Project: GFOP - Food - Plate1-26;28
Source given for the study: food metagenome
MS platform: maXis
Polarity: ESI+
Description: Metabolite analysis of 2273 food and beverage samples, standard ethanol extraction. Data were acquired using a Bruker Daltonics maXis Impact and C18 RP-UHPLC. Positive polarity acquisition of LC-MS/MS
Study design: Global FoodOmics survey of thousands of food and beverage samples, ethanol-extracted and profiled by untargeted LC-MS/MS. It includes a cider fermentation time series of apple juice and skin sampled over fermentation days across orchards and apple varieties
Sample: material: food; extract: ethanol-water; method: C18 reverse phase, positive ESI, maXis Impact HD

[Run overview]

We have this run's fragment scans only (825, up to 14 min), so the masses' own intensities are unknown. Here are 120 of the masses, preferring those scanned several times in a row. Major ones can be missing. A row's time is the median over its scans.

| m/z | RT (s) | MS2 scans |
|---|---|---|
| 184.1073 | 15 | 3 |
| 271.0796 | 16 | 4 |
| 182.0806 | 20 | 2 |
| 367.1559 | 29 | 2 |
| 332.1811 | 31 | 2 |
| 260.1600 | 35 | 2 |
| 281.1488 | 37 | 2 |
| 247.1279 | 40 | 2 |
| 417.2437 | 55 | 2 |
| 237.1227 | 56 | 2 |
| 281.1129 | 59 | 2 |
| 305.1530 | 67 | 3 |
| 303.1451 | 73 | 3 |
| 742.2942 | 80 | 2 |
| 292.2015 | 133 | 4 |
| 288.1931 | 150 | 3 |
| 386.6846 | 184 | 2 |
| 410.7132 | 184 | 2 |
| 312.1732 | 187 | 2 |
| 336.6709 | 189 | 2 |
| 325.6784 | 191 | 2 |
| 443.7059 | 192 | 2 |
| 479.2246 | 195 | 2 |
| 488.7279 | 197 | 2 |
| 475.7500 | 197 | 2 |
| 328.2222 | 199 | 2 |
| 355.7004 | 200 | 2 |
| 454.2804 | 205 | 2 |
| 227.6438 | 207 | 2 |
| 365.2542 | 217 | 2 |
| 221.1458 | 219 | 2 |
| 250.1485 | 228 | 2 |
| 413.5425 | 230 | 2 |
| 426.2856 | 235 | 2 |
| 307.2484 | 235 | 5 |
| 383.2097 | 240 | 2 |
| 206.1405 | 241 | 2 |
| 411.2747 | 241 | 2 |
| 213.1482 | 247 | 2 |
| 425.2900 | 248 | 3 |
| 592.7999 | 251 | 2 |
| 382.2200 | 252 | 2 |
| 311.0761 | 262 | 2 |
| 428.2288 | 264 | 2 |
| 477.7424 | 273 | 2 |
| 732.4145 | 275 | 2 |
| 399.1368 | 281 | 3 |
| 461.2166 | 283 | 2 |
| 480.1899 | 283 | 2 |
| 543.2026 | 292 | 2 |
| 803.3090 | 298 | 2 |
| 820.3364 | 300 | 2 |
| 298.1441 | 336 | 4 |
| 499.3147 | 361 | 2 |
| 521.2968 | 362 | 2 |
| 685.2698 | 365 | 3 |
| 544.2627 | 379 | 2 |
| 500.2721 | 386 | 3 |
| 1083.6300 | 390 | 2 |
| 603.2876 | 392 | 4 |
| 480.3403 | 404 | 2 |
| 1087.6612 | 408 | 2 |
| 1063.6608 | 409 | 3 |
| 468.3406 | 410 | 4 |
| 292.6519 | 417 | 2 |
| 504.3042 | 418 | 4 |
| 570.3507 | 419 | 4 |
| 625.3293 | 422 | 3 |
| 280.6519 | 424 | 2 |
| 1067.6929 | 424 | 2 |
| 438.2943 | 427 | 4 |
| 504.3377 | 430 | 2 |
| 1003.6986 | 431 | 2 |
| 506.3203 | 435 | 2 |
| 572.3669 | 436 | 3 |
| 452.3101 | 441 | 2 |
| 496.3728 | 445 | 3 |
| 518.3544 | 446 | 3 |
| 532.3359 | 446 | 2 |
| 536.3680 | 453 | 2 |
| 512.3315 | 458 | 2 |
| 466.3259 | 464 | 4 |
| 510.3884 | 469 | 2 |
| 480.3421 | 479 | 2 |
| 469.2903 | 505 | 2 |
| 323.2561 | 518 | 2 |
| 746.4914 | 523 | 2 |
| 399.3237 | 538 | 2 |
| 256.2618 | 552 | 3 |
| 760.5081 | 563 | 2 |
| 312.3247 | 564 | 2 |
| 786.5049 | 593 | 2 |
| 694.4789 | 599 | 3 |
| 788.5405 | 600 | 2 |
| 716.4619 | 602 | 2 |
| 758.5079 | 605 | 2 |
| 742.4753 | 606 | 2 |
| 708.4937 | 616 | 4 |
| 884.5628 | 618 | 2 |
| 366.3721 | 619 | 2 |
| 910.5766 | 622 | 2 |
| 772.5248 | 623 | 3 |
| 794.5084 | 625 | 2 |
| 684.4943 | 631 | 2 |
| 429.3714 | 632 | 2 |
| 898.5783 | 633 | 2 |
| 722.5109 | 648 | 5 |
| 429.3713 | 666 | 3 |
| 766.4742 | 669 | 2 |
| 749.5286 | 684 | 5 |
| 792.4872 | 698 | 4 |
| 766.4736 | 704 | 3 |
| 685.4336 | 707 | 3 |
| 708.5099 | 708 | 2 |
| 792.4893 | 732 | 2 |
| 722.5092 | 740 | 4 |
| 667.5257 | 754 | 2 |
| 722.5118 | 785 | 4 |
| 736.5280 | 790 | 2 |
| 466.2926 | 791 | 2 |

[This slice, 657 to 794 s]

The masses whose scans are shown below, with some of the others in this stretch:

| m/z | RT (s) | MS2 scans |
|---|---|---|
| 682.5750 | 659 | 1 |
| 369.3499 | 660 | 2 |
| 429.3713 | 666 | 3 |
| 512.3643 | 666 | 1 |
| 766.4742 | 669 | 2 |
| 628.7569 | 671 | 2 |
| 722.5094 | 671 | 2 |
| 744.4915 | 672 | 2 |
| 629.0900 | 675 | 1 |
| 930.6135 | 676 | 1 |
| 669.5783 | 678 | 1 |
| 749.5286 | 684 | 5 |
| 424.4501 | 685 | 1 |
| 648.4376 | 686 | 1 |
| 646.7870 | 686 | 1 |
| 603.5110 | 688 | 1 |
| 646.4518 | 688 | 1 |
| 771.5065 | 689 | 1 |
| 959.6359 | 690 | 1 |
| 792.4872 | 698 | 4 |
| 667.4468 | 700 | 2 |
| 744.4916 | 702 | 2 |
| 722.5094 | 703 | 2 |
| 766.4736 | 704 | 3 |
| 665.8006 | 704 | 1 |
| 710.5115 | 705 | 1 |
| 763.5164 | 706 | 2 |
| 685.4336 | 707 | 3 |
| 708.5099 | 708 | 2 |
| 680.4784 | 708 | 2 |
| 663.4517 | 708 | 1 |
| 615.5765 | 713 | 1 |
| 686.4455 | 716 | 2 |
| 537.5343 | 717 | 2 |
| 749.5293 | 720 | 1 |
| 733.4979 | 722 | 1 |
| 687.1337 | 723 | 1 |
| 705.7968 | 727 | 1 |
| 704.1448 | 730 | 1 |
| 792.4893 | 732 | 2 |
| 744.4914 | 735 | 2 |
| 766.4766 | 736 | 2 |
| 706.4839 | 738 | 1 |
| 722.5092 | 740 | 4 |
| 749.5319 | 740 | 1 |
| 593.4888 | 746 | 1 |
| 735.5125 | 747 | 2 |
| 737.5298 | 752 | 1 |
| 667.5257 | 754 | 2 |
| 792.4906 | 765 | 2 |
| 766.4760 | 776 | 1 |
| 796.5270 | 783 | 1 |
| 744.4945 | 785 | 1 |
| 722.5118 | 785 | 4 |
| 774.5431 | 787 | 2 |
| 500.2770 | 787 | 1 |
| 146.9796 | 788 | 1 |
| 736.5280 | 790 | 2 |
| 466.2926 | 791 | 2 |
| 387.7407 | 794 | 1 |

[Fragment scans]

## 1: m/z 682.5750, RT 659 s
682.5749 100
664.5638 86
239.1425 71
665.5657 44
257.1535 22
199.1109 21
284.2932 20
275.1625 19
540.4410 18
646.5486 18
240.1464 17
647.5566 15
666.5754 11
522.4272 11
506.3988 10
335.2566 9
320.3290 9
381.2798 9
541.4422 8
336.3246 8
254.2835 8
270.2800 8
Precursor loses H2O to 664.5638, 2 H2O to 646.5486.

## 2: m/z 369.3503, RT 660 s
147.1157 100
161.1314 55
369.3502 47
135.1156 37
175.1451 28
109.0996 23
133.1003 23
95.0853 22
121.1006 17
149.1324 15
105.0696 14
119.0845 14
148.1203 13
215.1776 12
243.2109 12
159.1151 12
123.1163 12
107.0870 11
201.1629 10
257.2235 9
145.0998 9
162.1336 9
Composition C27H45+; not identified further. (p = 1.00).
Peak assignments: 95.0853 C7H11+ | 105.0696 C8H9+ | 109.0996 C8H13+ | 119.0845 C9H11+ | 121.1006 C9H13+ | 123.1163 C9H15+ | 133.1003 C10H13+ | 135.1156 C10H15+ | 145.0998 C11H13+ | 147.1157 C11H15+ | 149.1324 C11H17+ | 159.1151 C12H15+ | 161.1314 C12H17+ | 175.1451 C13H19+ | 201.1629 C15H21+ | 215.1776 C16H23+ | 243.2109 C18H27+ | 257.2235 C19H29+ | 369.3502 C27H45+ (precursor)

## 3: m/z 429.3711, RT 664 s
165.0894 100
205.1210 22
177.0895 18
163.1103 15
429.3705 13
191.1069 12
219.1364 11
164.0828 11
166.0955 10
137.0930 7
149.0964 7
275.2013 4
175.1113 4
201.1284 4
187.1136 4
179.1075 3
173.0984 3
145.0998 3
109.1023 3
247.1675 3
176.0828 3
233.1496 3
C29H49O2+; most likely C29H48O2 as [M+H]+. No structure assigned. (p = 0.73).
Peak assignments: 163.1103 C11H15O+ | 165.0894 C10H13O2+ | 175.1113 C12H15O+ | 177.0895 C11H13O2+ | 205.1210 C13H17O2+ | 219.1364 C14H19O2+ | 429.3705 C29H49O2+ (precursor)

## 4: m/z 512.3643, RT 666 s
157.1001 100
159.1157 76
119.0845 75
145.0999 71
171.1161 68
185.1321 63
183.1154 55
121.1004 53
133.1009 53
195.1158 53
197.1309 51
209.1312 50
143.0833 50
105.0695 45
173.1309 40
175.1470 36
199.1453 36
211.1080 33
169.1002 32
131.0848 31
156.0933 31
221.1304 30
By mass alone: 171.1161 C13H15+, 169.1002 C13H13+, 159.1157 C12H15+, 157.1001 C12H13+, 145.0999 C11H13+, 133.1009 C10H13+, 131.0848 C10H11+, 121.1004 C9H13+, 119.0845 C9H11+, 105.0695 C8H9+.

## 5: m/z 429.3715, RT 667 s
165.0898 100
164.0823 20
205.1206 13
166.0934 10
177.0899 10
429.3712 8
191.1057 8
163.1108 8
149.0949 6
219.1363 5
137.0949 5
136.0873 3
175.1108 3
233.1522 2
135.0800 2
C29H49O2+; most likely C29H48O2 as [M+H]+. No structure assigned. (p = 0.74). Class: Prenol lipids.
Peak assignments: 137.0949 C9H13O+ | 149.0949 C10H13O+ | 163.1108 C11H15O+ | 165.0898 C10H13O2+ | 177.0899 C11H13O2+ | 191.1057 C12H15O2+ | 205.1206 C13H17O2+ | 219.1363 C14H19O2+ | 429.3712 C29H49O2+ (precursor)

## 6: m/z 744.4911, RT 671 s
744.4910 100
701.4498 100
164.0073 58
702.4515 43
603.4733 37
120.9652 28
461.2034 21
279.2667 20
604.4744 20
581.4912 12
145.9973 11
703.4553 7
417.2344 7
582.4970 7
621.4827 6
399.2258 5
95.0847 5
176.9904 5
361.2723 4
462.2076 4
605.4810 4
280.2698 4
C41H72NNaO7P+; most likely C41H72NO7P as [M+Na]+. No structure assigned. (p = 0.97). Class: Glycerophospholipids.
Peak assignments: 95.0847 C7H11+ | 145.9973 C2H6NNaO3P+ | 164.0073 C2H8NNaO4P+ | 176.9904 C3H7NaO5P+ | 279.2667 C19H35O+ | 361.2723 C23H37O3+ | 461.2034 C23H35NaO6P+ | 581.4912 C39H65O3+ | 701.4498 C39H67NaO7P+ (C2H5N lost) | 744.4910 C41H72NNaO7P+ (precursor)

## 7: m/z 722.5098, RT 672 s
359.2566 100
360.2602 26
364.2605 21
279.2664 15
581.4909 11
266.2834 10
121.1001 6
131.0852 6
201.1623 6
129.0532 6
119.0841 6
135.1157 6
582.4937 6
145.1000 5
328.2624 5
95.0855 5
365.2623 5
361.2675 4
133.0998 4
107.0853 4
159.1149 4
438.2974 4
A weak lead: PE O-36:6, C41H72NO7P, [M+H]+. (p = 0.52).
Peak assignments: 95.0855 C7H11+ | 107.0853 C8H11+ | 119.0841 C9H11+ | 121.1001 C9H13+ | 129.0532 C6H9O3+ | 131.0852 C10H11+ | 133.0998 C10H13+ | 135.1157 C10H15+ | 145.1000 C11H13+ | 159.1149 C12H15+ | 201.1623 C15H21+ | 266.2834 C18H36N+ | 279.2664 C19H35O+ | 328.2624 C22H34NO+ | 359.2566 C23H35O3+ | 361.2675 C23H37O3+ | 581.4909 C39H65O3+

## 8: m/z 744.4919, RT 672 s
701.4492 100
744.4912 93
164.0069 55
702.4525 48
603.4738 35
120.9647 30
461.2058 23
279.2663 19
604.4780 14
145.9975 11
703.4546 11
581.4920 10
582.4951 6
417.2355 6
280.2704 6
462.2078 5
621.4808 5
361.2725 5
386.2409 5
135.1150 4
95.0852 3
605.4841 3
C41H72NNaO7P+; most likely C41H72NO7P as [M+Na]+. No structure assigned. (p = 0.97).
Peak assignments: 164.0069 C2H8NNaO4P+ | 279.2663 C19H35O+ | 361.2725 C23H37O3+ | 461.2058 C23H35NaO6P+ | 581.4920 C39H65O3+ | 701.4492 C39H67NaO7P+ (C2H5N lost) | 744.4912 C41H72NNaO7P+ (precursor)

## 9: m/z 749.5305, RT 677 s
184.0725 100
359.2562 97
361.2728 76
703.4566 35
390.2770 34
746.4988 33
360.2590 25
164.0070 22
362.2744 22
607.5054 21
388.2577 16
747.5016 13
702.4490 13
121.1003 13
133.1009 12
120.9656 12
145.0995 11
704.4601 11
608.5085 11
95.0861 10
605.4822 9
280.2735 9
Precursor loses C2H8NO4P to 608.5085. By mass alone: 133.1009 C10H13+, 121.1003 C9H13+, 95.0861 C7H11+.

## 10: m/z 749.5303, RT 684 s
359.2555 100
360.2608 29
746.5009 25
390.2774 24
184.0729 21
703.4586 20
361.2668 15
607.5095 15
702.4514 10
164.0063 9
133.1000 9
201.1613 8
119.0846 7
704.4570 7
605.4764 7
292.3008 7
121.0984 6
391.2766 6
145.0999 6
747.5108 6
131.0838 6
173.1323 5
By mass alone: 145.0999 C11H13+, 133.1000 C10H13+, 119.0846 C9H11+.

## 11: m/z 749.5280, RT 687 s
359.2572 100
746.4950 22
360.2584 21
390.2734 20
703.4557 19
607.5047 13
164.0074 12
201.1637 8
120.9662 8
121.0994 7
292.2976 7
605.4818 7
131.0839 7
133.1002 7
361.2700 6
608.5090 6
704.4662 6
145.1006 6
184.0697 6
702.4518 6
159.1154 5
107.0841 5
By mass alone: 159.1154 C12H15+, 145.1006 C11H13+, 133.1002 C10H13+.

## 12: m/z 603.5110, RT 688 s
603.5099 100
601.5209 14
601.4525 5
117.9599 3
Tentative composition C39H69O4+. The selected precursor is its M+2 isotope peak.

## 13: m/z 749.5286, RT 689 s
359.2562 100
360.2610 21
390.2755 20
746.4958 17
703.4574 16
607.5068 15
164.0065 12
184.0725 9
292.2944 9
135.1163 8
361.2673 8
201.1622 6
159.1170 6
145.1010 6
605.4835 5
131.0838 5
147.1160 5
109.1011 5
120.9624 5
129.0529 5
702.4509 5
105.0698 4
By mass alone: 147.1160 C11H15+, 135.1163 C10H15+.

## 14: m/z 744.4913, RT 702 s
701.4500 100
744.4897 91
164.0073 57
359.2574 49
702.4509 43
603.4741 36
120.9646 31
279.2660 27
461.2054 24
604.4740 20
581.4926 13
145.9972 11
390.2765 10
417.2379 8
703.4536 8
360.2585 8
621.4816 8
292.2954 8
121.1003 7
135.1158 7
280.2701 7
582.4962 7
Tentative composition C41H72NNaO7P+. (p = 0.55). Class: Glycerophospholipids.
Peak assignments: 121.1003 C9H13+ | 135.1158 C10H15+ | 145.9972 C2H6NNaO3P+ | 164.0073 C2H8NNaO4P+ | 461.2054 C23H35NaO6P+ | 604.4740 C35H68NNaO3P+ | 701.4500 C39H67NaO7P+ (C2H5N lost) | 744.4897 C41H72NNaO7P+ (precursor)

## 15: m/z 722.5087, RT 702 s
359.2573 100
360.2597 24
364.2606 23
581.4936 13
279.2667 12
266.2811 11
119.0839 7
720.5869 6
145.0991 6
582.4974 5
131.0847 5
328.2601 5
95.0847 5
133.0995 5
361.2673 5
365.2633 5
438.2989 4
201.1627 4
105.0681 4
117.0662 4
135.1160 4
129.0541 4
A weak lead: PE O-36:6, C41H72NO7P, [M+H]+. (p = 0.52).
Peak assignments: 95.0847 C7H11+ | 105.0681 C8H9+ | 119.0839 C9H11+ | 131.0847 C10H11+ | 133.0995 C10H13+ | 145.0991 C11H13+ | 201.1627 C15H21+ | 266.2811 C18H36N+ | 279.2667 C19H35O+ | 328.2601 C22H34NO+ | 361.2673 C23H37O3+

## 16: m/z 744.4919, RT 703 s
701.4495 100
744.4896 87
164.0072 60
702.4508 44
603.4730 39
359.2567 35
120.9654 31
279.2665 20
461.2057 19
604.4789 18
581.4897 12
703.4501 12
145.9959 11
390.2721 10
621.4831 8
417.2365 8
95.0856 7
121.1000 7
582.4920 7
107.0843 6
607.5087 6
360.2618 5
C41H72NNaO7P+; most likely C41H72NO7P as [M+Na]+. No structure assigned. (p = 0.96).
Peak assignments: 95.0856 C7H11+ | 107.0843 C8H11+ | 121.1000 C9H13+ | 145.9959 C2H6NNaO3P+ | 164.0072 C2H8NNaO4P+ | 279.2665 C19H35O+ | 359.2567 C23H35O3+ | 461.2057 C23H35NaO6P+ | 701.4495 C39H67NaO7P+ (C2H5N lost) | 744.4896 C41H72NNaO7P+ (precursor)

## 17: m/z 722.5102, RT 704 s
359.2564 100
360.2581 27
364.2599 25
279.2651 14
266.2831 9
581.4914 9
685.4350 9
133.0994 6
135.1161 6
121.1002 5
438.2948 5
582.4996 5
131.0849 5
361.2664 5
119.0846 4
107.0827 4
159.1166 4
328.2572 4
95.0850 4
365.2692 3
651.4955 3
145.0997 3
A weak lead: PE O-36:6, C41H72NO7P, [M+H]+. (p = 0.52).
Peak assignments: 119.0846 C9H11+ | 121.1002 C9H13+ | 131.0849 C10H11+ | 133.0994 C10H13+ | 135.1161 C10H15+ | 159.1166 C12H15+ | 266.2831 C18H36N+ | 279.2651 C19H35O+ | 359.2564 C23H35O3+ | 438.2948 C21H45NO6P+ | 581.4914 C39H65O3+

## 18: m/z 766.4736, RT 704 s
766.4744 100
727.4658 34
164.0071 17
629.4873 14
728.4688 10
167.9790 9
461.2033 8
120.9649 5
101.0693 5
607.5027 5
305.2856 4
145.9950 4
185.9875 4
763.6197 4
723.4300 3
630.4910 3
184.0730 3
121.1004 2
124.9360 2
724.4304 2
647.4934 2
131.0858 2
Elutes with scan 15, and together they fit one molecule, C41H72NO7P, as [M+H]+ there and [M+2Na-H]+ here. Without that clue: By mass alone: 121.1004 C9H13+, 101.0693 C4H9N2O+.

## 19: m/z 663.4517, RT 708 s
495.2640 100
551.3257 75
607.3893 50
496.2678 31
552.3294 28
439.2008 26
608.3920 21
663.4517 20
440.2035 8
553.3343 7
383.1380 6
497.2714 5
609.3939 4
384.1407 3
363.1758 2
Putatively Tris(2,4-di-tert-butylphenyl)phosphate (C42H63O4P, [M+H]+): CC(C)(C)c1ccc(OP(=O)(Oc2ccc(C(C)(C)C)cc2C(C)(C)C)Oc2ccc(C(C)(C)C)cc2C(C)(C)C)c(C(C)(C)C)c1.
Peak assignments: 383.1380 C22H24O4P+ | 439.2008 C26H32O4P+ | 495.2640 C30H40O4P+ | 551.3257 C34H48O4P+ | 607.3893 C38H56O4P+ (C4H8 lost) | 663.4517 C42H64O4P+ (precursor)

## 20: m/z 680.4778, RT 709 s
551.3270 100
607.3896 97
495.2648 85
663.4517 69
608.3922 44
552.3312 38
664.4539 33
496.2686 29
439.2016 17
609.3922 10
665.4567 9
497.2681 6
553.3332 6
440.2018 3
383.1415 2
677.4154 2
Appears at about the same time as scan 19, and together they fit one molecule, C42H63O4P, as [M+H]+ there and [M+NH4]+ here. [M+NH4]+ of C42H63O4P, probably Tris(2,4-di-tert-butylphenyl)phosphate, CC(C)(C)c1ccc(OP(=O)(Oc2ccc(C(C)(C)C)cc2C(C)(C)C)Oc2ccc(C(C)(C)C)cc2C(C)(C)C)c(C(C)(C)C)c1. (p = 0.80).
Chance of each structure for C42H63O4P [M+NH4]+: Tris(2,4-di-tert-butylphenyl)phosphate, CC(C)(C)c1ccc(OP(=O)(Oc2ccc(C(C)(C)C)cc2C(C)(C)C)Oc2ccc(C(C)(C)C)cc2C(C)(C)C)c(C(C)(C)C)c1 (0.80) | not listed (0.20)
Peak assignments: 439.2016 C26H32O4P+ | 495.2648 C30H40O4P+ | 551.3270 C34H48O4P+ | 607.3896 C38H56O4P+ (C4H11N lost) | 663.4517 C42H64O4P+ (NH3 lost)

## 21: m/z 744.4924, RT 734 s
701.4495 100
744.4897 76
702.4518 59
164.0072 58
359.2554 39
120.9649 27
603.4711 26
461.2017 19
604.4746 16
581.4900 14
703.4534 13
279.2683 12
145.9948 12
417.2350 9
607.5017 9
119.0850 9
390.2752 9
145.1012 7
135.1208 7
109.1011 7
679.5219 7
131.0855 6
Tentative composition C41H72NNaO7P+. (p = 0.55).
Peak assignments: 109.1011 C8H13+ | 119.0850 C9H11+ | 131.0855 C10H11+ | 145.1012 C11H13+ | 164.0072 C2H8NNaO4P+ | 279.2683 C19H35O+ | 461.2017 C23H35NaO6P+ | 607.5017 C39H68NaO3+ | 701.4495 C39H67NaO7P+ (C2H5N lost) | 744.4897 C41H72NNaO7P+ (precursor)

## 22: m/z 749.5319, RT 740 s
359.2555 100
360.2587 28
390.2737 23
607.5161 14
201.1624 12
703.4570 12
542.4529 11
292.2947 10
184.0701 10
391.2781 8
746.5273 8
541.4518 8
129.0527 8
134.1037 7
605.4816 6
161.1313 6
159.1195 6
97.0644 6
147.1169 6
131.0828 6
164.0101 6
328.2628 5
By mass alone: 161.1313 C12H17+.

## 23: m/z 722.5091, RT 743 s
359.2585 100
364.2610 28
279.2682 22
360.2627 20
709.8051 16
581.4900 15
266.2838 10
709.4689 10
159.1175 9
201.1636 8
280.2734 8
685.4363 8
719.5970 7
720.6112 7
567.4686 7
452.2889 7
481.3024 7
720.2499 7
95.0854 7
A weak lead: PE O-36:6, C41H72NO7P, [M+H]+. (p = 0.60).
Peak assignments: 95.0854 C7H11+ | 201.1636 C15H21+ | 266.2838 C18H36N+ | 279.2682 C19H35O+ | 452.2889 C25H43NO4P+ | 481.3024 C27H46O5P+ | 581.4900 C39H65O3+

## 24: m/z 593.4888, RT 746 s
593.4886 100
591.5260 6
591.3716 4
Composition C38H66NaO3+; not identified further. Another ion of the same compound would help confirm this.

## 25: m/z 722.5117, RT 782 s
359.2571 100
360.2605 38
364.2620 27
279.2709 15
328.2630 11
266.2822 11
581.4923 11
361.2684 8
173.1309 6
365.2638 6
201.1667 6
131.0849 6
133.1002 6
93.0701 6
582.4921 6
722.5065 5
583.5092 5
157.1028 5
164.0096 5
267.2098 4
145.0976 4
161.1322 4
C41H73NO7P+; most likely C41H72NO7P as [M+H]+. No structure assigned. (p = 0.98). Class: Glycerophospholipids.
Peak assignments: 93.0701 C7H9+ | 131.0849 C10H11+ | 133.1002 C10H13+ | 161.1322 C12H17+ | 164.0096 C4H7NO4P+ | 173.1309 C13H17+ | 266.2822 C18H36N+ | 267.2098 C20H27+ | 328.2630 C22H34NO+ | 361.2684 C23H37O3+ | 364.2620 C25H34NO+ | 581.4923 C39H65O3+ | 582.4921 C35H69NO3P+ | 722.5065 C41H73NO7P+ (precursor)

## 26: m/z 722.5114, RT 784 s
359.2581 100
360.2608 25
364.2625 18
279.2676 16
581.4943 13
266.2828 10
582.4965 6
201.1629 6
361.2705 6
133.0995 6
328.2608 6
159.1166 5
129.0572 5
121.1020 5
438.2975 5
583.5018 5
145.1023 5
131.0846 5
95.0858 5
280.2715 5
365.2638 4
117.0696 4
C41H73NO7P+; most likely C41H72NO7P as [M+H]+. No structure assigned. (p = 0.99).
Peak assignments: 95.0858 C7H11+ | 117.0696 C9H9+ | 131.0846 C10H11+ | 133.0995 C10H13+ | 159.1166 C12H15+ | 201.1629 C15H21+ | 266.2828 C18H36N+ | 279.2676 C19H35O+ | 328.2608 C22H34NO+ | 361.2705 C23H37O3+ | 364.2625 C25H34NO+ | 438.2975 C21H45NO6P+ | 583.5018 C39H67O3+

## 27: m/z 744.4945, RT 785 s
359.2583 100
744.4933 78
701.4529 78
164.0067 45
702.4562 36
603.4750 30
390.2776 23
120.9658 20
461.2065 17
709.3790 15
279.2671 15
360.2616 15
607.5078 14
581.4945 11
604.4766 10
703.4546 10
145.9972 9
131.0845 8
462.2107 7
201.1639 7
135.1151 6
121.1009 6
Tentative composition C41H72NNaO7P+. (p = 0.55).
Peak assignments: 121.1009 C9H13+ | 131.0845 C10H11+ | 135.1151 C10H15+ | 145.9972 C2H6NNaO3P+ | 164.0067 C2H8NNaO4P+ | 279.2671 C19H35O+ | 390.2776 C27H36NO+ | 461.2065 C23H35NaO6P+ | 744.4933 C41H72NNaO7P+ (precursor)

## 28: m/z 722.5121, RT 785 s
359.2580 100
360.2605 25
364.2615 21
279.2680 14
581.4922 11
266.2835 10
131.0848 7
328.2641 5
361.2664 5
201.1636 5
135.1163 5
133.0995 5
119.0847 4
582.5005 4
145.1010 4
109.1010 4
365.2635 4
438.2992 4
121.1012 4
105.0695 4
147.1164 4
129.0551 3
C41H73NO7P+; most likely C41H72NO7P as [M+H]+. No structure assigned. (p = 1.00). Class: Glycerophospholipids.
Peak assignments: 109.1010 C8H13+ | 119.0847 C9H11+ | 131.0848 C10H11+ | 133.0995 C10H13+ | 135.1163 C10H15+ | 145.1010 C11H13+ | 201.1636 C15H21+ | 266.2835 C18H36N+ | 279.2680 C19H35O+ | 364.2615 C25H34NO+ | 581.4922 C39H65O3+

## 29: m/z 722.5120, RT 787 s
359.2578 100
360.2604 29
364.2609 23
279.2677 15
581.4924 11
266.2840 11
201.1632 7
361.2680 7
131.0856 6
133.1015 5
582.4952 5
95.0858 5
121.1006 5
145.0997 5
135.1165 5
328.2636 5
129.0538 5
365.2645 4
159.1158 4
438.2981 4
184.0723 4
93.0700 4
C41H73NO7P+; most likely C41H72NO7P as [M+H]+. No structure assigned. (p = 1.00).
Peak assignments: 95.0858 C7H11+ | 121.1006 C9H13+ | 129.0538 C6H9O3+ | 131.0856 C10H11+ | 133.1015 C10H13+ | 135.1165 C10H15+ | 145.0997 C11H13+ | 159.1158 C12H15+ | 201.1632 C15H21+ | 266.2840 C18H36N+ | 279.2677 C19H35O+ | 328.2636 C22H34NO+ | 361.2680 C23H37O3+ | 438.2981 C21H45NO6P+ | 581.4924 C39H65O3+

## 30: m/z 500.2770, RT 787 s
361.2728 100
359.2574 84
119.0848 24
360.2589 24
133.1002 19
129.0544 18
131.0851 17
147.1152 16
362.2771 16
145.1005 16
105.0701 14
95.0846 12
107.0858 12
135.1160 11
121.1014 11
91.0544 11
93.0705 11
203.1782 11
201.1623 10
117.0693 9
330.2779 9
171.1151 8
lysophosphatidylethanolamine; LPE 20:5; C25H42NO7P; [M+H]+.
Peak assignments: 91.0544 C7H7+ | 93.0705 C7H9+ | 95.0846 C7H11+ | 105.0701 C8H9+ | 107.0858 C8H11+ | 117.0693 C9H9+ | 119.0848 C9H11+ | 121.1014 C9H13+ | 129.0544 C6H9O3+ | 131.0851 C10H11+ | 133.1002 C10H13+ | 135.1160 C10H15+ | 145.1005 C11H13+ | 147.1152 C11H15+ | 171.1151 C13H15+ | 201.1623 C15H21+ | 203.1782 C15H23+ | 330.2779 C22H36NO+ | 359.2574 C23H35O3+ | 361.2728 C23H37O3+

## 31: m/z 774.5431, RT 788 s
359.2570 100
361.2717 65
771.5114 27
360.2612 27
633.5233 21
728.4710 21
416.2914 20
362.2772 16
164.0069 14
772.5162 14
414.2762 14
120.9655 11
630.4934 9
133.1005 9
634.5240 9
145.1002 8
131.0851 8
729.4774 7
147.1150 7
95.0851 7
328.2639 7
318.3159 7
A weak lead: PE O-38:5, C43H78NO7P, [M+Na]+. Another ion of the same compound would help confirm this. (p = 0.69).
Peak assignments: 95.0851 C7H11+ | 131.0851 C10H11+ | 133.1005 C10H13+ | 145.1002 C11H13+ | 147.1150 C11H15+ | 164.0069 C2H8NNaO4P+ | 359.2570 C23H35O3+ | 361.2717 C23H37O3+ | 729.4774 C41H71NaO7P+ (C2H7N lost)

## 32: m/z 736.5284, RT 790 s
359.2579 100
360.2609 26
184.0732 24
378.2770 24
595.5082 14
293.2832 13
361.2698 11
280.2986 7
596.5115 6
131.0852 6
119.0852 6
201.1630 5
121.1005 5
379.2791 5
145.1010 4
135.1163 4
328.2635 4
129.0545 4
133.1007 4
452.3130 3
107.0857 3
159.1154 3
Composition C42H75NO7P+; not identified further. (p = 0.99).
Peak assignments: 119.0852 C9H11+ | 121.1005 C9H13+ | 131.0852 C10H11+ | 135.1163 C10H15+ | 145.1010 C11H13+ | 201.1630 C15H21+ | 280.2986 C19H38N+ | 293.2832 C20H37O+ | 328.2635 C22H34NO+ | 361.2698 C23H37O3+ | 595.5082 C40H67O3+

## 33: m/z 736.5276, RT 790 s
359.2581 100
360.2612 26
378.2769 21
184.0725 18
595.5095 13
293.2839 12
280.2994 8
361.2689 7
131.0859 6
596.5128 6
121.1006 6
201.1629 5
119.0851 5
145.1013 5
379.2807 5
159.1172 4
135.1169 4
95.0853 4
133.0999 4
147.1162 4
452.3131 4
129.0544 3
Composition C42H75NO7P+; not identified further. (p = 0.99). Class: Glycerophospholipids.
Peak assignments: 95.0853 C7H11+ | 119.0851 C9H11+ | 121.1006 C9H13+ | 135.1169 C10H15+ | 145.1013 C11H13+ | 201.1629 C15H21+ | 280.2994 C19H38N+ | 293.2839 C20H37O+ | 361.2689 C23H37O3+

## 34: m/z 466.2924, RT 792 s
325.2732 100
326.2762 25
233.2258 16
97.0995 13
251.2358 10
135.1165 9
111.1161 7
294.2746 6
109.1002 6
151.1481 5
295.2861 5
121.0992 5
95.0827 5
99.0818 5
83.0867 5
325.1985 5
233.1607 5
LPE 17:1, C22H44NO7P, [M+H]+; lysophosphatidylethanolamine by its class-specific fragments.
Peak assignments: 97.0995 C7H13+ | 109.1002 C8H13+ | 111.1161 C8H15+ | 121.0992 C9H13+ | 135.1165 C10H15+ | 151.1481 C11H19+ | 233.2258 C17H29+ | 251.2358 C17H31O+ | 294.2746 C19H36NO+ | 325.2732 C20H37O3+

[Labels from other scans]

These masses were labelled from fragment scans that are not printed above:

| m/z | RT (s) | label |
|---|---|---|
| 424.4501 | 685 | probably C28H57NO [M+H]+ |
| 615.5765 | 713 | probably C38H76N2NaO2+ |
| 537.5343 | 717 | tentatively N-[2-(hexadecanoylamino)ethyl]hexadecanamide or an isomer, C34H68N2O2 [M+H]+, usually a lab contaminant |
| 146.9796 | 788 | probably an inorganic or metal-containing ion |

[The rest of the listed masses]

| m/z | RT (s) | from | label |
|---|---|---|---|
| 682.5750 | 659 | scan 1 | no label |
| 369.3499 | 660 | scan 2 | C27H45+ |
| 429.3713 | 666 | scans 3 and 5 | probably C29H48O2 [M+H]+ |
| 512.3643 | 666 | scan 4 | no label |
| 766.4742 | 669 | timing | probably [M+2Na-H]+ of the molecule that gives 722.5094 (tentatively PE O-36:6) |
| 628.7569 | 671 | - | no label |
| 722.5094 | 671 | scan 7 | tentatively PE O-36:6, C41H72NO7P [M+H]+ |
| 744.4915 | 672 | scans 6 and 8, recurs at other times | probably C41H72NO7P [M+Na]+ (perhaps background, or a peak's tail) |
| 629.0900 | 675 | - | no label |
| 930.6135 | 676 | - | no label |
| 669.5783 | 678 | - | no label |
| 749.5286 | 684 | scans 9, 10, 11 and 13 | no label |
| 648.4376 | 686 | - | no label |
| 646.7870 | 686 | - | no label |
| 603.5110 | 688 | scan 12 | perhaps an isotope peak of C39H69O4+ |
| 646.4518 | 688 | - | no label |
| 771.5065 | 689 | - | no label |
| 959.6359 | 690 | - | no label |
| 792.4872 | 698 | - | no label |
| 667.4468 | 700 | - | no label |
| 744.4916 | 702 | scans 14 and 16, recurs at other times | probably C41H72NO7P [M+Na]+ (perhaps background, or a peak's tail) |
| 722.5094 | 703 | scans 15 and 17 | tentatively PE O-36:6, C41H72NO7P [M+H]+ |
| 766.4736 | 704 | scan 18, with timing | probably [M+2Na-H]+ of the molecule that gives 722.5094 (tentatively PE O-36:6) |
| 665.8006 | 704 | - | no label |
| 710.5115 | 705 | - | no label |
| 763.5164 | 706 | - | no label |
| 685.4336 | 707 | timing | probably [M+Na]+ of the molecule that gives 663.4517 (putatively Tris(2,4-di-tert-butylphenyl)phosphate), usually a lab contaminant |
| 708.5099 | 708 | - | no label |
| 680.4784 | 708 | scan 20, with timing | probably [M+NH4]+ of the molecule that gives 663.4517 (putatively Tris(2,4-di-tert-butylphenyl)phosphate), usually a lab contaminant |
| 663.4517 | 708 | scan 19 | putatively Tris(2,4-di-tert-butylphenyl)phosphate, C42H63O4P [M+H]+, usually a lab contaminant |
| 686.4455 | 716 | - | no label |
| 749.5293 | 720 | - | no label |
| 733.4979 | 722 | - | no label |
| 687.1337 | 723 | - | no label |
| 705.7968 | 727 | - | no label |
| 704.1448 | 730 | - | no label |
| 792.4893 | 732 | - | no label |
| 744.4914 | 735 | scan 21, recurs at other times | tentatively C41H72NNaO7P+ (perhaps background, or a peak's tail) |
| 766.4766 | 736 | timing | probably [M+2Na-H]+ of the molecule that gives 722.5092 (tentatively PE O-36:6) |
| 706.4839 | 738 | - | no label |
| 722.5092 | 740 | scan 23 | tentatively PE O-36:6, C41H72NO7P [M+H]+ |
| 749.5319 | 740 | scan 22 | no label |
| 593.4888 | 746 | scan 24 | probably C38H66NaO3+ |
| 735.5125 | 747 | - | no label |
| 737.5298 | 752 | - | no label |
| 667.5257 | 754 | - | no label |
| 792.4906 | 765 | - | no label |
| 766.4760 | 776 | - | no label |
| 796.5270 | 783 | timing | probably [M+2Na-H]+ of the molecule that gives 774.5431 (tentatively PE O-38:5) |
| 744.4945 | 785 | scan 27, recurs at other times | tentatively C41H72NNaO7P+ (perhaps background, or a peak's tail) |
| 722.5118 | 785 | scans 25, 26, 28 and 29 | probably C41H72NO7P [M+H]+ |
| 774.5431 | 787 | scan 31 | tentatively PE O-38:5, C43H78NO7P [M+Na]+ |
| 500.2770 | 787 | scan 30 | LPE 20:5, C25H42NO7P [M+H]+ |
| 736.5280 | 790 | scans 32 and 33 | C42H75NO7P+ |
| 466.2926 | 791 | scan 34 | LPE 17:1, C22H44NO7P [M+H]+ |
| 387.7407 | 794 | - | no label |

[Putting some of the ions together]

- At 671 s, 2 masses probably come from one molecule, tentatively PE O-36:6 (C41H72NO7P): 722.5094 [M+H]+ and 766.4742 [M+2Na-H]+.
- At 703 s, 2 masses probably come from one molecule, tentatively PE O-36:6 (C41H72NO7P): 722.5094 [M+H]+ and 766.4736 [M+2Na-H]+.
- At 708 s, 3 masses probably come from one molecule, putatively Tris(2,4-di-tert-butylphenyl)phosphate (C42H63O4P), usually a lab contaminant: 663.4517 [M+H]+, 685.4336 [M+Na]+ and 680.4784 [M+NH4]+.
- At 740 s, 2 masses probably come from one molecule, tentatively PE O-36:6 (C41H72NO7P): 722.5092 [M+H]+ and 766.4766 [M+2Na-H]+.
- At 787 s, 2 masses probably come from one molecule, tentatively PE O-38:5 (C43H78NO7P): 774.5431 [M+Na]+ and 796.5270 [M+2Na-H]+.